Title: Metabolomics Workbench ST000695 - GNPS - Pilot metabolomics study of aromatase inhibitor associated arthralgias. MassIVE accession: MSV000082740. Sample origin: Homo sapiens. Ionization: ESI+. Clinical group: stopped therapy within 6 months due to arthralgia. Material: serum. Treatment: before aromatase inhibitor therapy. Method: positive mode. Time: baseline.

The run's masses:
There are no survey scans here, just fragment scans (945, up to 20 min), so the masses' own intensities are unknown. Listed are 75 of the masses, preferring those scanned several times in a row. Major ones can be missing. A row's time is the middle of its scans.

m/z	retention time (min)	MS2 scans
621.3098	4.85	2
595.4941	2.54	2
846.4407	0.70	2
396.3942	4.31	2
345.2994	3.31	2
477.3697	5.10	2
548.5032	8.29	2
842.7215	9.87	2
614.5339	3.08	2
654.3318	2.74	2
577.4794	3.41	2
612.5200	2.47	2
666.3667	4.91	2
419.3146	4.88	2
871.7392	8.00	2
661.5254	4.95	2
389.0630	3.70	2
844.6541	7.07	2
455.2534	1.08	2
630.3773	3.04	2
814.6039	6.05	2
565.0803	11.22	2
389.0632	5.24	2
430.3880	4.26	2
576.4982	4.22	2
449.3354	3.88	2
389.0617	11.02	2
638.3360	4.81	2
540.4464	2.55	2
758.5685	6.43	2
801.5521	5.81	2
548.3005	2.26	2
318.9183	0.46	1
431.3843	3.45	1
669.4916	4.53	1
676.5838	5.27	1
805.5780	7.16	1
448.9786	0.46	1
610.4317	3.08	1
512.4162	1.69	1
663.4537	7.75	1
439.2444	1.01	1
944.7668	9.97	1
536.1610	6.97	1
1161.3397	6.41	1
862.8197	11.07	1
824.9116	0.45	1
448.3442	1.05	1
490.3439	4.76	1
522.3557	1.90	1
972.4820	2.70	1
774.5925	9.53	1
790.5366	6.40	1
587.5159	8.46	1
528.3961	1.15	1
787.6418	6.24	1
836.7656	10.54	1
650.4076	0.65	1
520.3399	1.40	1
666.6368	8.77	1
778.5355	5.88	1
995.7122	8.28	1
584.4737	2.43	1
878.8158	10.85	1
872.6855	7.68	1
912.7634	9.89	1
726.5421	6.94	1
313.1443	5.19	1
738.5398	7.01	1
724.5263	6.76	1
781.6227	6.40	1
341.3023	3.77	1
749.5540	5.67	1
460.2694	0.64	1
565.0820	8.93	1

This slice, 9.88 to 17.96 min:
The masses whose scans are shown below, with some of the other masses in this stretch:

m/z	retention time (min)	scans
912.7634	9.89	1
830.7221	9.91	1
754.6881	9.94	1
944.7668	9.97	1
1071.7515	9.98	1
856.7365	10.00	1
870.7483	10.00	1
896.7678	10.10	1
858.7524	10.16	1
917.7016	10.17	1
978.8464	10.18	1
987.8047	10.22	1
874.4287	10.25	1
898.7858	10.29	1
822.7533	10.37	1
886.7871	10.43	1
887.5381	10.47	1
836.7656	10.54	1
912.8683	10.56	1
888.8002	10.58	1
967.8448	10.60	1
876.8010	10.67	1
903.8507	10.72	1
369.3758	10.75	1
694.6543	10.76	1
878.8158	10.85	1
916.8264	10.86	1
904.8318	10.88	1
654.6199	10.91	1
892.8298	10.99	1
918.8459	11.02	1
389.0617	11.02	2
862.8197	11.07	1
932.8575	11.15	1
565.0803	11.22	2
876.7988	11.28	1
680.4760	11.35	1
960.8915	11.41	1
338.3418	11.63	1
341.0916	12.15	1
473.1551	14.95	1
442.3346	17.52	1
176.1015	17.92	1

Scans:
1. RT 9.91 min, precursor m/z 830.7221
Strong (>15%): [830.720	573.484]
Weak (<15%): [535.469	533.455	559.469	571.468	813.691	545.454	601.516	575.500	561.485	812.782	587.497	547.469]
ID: Composition C52H96NO6+; not identified further. Estimated probability 0.99.
Assigned peaks: 533.455: C34H61O4+ | 535.469: C34H63O4+ | 545.454: C35H61O4+ | 559.469: C36H63O4+ | 561.485: C36H65O4+ | 573.484: C37H65O4+ | 575.500: C37H67O4+ | 601.516: C39H69O4+ | 830.720: C52H96NO6+ (precursor)

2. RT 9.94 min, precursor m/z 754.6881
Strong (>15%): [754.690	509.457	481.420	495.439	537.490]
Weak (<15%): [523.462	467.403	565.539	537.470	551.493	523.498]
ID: Composition C46H92NO6+; not identified further. Estimated probability 1.00. Class: Glycerolipids.
Assigned peaks: 495.439: C31H59O4+ | 509.457: C32H61O4+ | 537.490: C34H65O4+ | 754.690: C46H92NO6+ (precursor)

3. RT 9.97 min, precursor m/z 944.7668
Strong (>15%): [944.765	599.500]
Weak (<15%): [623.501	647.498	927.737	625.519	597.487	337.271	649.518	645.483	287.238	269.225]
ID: Composition C61H102NO6+; not identified further. Estimated probability 1.00. Class: Glycerolipids.
Assigned peaks: 269.225: C20H29+ | 287.238: C20H31O+ | 597.487: C39H65O4+ | 599.500: C39H67O4+ | 623.501: C41H67O4+ | 625.519: C41H69O4+ | 649.518: C43H69O4+ | 944.765: C61H102NO6+ (precursor)

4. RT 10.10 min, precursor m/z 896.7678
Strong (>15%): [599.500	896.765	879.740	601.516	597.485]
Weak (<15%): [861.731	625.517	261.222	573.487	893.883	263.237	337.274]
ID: Lipid: TG 54:6 (C57H98O6, [M+NH4]+). Sum composition; the individual chains are not resolved.
Assigned peaks: 261.222: C18H29O+ | 263.237: C18H31O+ | 337.274: C21H37O3+ | 573.487: C37H65O4+ | 597.485: C39H65O4+ | 599.500: C39H67O4+ | 601.516: C39H69O4+ | 625.517: C41H69O4+ | 861.731: C57H97O5+ (H2O + NH3 lost) | 879.740: C57H99O6+ (NH3 lost) | 896.765: C57H102NO6+ (precursor)

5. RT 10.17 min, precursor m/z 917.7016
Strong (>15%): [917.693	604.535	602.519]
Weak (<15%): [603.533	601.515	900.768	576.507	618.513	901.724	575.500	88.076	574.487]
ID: Comes out with scan 4, and the two masses fit one molecule, C57H98O6, as [M+NH4]+ there and [M+K]+ here. So this ion is probably C57H98KO6+.
Assigned peaks: 576.507: C39H69K+• | 601.515: C41H70K+ | 602.519: C41H71K+• | 603.533: C39H71O4+ | 604.535: C41H73K+• | 917.693: C57H98KO6+ (precursor)

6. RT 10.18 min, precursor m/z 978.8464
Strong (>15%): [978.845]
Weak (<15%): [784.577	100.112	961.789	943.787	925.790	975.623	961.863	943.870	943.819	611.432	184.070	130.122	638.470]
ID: Tentative composition C63H112NO6+.

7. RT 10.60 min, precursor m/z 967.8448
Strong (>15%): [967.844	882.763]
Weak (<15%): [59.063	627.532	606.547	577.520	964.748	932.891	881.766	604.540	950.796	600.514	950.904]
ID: Composition C61H111N2O6+; not identified further. This ion alone may not settle the call. Estimated probability 0.95.
Assigned peaks: 606.547: C38H72NO4+ | 882.763: C56H100NO6+ (C5H11N lost) | 967.844: C61H111N2O6+ (precursor)

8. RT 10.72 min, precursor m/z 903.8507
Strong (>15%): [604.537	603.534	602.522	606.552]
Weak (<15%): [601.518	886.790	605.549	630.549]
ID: Tentative composition C57H111N2O5+. This ion alone may not settle the call.

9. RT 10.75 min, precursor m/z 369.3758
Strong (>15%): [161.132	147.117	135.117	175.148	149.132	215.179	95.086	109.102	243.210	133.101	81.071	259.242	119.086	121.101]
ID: Fragments with one fitting formula: 161.132 C12H17+, 149.132 C11H17+, 147.117 C11H15+, 135.117 C10H15+, 133.101 C10H13+, 121.101 C9H13+, 119.086 C9H11+, 109.102 C8H13+, 95.086 C7H11+. No formula scored well. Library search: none.

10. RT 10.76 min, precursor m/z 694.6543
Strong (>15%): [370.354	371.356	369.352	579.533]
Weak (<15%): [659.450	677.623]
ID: Tentative composition C47H84NO2+. A better scan would help confirm this.

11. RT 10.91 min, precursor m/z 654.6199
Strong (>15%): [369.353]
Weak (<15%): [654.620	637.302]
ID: [M+NH4]+ of CE 17:1, C44H76O2 (rule-based lipid annotation).
Assigned peaks: 369.353: C27H45+ | 654.620: C44H80NO2+ (precursor)

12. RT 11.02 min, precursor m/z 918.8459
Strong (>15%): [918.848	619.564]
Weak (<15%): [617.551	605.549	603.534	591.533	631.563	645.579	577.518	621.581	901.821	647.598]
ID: Level 3: TG 55:2 | C58H108O6 | [M+NH4]+.
Assigned peaks: 577.518: C37H69O4+ | 591.533: C38H71O4+ | 603.534: C39H71O4+ | 605.549: C39H73O4+ | 617.551: C40H73O4+ | 619.564: C40H75O4+ | 621.581: C40H77O4+ | 631.563: C41H75O4+ | 645.579: C42H77O4+ | 647.598: C42H79O4+ | 901.821: C58H109O6+ (NH3 lost) | 918.848: C58H112NO6+ (precursor)

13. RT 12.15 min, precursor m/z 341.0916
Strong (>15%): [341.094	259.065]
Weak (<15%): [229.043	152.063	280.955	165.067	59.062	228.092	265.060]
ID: Formula candidates: C13H17N4O5S+, score 0.13. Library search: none.

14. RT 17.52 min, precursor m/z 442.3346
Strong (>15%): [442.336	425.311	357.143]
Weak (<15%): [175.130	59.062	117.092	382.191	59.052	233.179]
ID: Losses from the precursor: NH3 to 425.311. Fragments with one fitting formula: 117.092 C6H13O2+. No formula scored well. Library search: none.

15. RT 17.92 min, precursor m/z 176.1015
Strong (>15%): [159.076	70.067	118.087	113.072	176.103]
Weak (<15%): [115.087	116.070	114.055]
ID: Likely formula C6H13N3O3 ([M+H]+, ion C6H14N3O3+). Estimated probability 0.89.
Assigned peaks: 113.072: C5H9N2O+ (CH5NO2 lost) | 114.055: C5H8NO2+ (CH6N2O lost) | 115.087: C5H11N2O+ (CH3NO2 lost) | 116.070: C5H10NO2+ (CH4N2O lost) | 118.087: C5H12NO2+ (CH2N2O lost) | 159.076: C6H11N2O3+ (NH3 lost) | 176.103: C6H14N3O3+ (precursor)
Structure candidates for C6H13N3O3 [M+H]+, most likely first: Citrulline, NC(=O)NCCCC(N)C(=O)O 0.11 | (4,5-diamino-5-oxopentyl)carbamic acid, NC(=O)C(N)CCCNC(=O)O 0.05 | something else 0.84

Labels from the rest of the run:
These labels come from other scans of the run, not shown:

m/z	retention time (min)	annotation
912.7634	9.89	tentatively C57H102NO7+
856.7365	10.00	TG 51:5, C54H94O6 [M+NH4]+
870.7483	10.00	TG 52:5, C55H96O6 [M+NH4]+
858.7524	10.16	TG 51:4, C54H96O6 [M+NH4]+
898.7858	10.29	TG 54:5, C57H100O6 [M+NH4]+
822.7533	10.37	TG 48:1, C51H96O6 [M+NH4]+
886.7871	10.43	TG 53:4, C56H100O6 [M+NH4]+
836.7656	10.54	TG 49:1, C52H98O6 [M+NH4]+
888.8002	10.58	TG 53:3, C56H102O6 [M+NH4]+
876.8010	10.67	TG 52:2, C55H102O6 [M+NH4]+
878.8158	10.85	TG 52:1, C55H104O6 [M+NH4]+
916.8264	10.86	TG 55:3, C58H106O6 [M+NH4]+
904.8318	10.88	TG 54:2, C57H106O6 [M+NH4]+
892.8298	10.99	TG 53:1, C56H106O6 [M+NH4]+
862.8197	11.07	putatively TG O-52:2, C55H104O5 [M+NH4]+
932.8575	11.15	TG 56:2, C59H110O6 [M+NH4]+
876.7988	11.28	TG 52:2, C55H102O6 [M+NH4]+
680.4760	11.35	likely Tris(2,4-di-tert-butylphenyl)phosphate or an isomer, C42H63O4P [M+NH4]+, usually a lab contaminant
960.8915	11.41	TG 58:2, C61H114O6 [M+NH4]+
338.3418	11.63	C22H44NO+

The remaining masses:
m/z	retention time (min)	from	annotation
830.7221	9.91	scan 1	C52H96NO6+
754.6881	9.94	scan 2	C46H92NO6+
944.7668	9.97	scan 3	C61H102NO6+
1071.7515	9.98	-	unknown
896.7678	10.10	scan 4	TG 54:6, C57H98O6 [M+NH4]+
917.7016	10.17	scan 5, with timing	probably [M+K]+ of the molecule that gives 896.7678 (TG 54:6)
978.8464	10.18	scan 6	tentatively C63H112NO6+
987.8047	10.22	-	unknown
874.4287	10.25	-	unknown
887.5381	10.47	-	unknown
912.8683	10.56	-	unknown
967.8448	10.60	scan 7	probably C61H111N2O6+
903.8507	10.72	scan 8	tentatively C57H111N2O5+
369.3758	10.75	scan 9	unknown
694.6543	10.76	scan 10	tentatively C47H84NO2+
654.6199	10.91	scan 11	CE 17:1, C44H76O2 [M+NH4]+
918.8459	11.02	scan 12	TG 55:2, C58H108O6 [M+NH4]+
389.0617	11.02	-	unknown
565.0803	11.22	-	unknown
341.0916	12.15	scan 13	unknown
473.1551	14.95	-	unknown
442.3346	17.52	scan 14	unknown
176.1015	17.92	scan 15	probably C6H13N3O3 [M+H]+

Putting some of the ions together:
- At 10.10 min, 2 masses probably come from one molecule, TG 54:6 (C57H98O6): 896.7678 [M+NH4]+ and 917.7016 [M+K]+.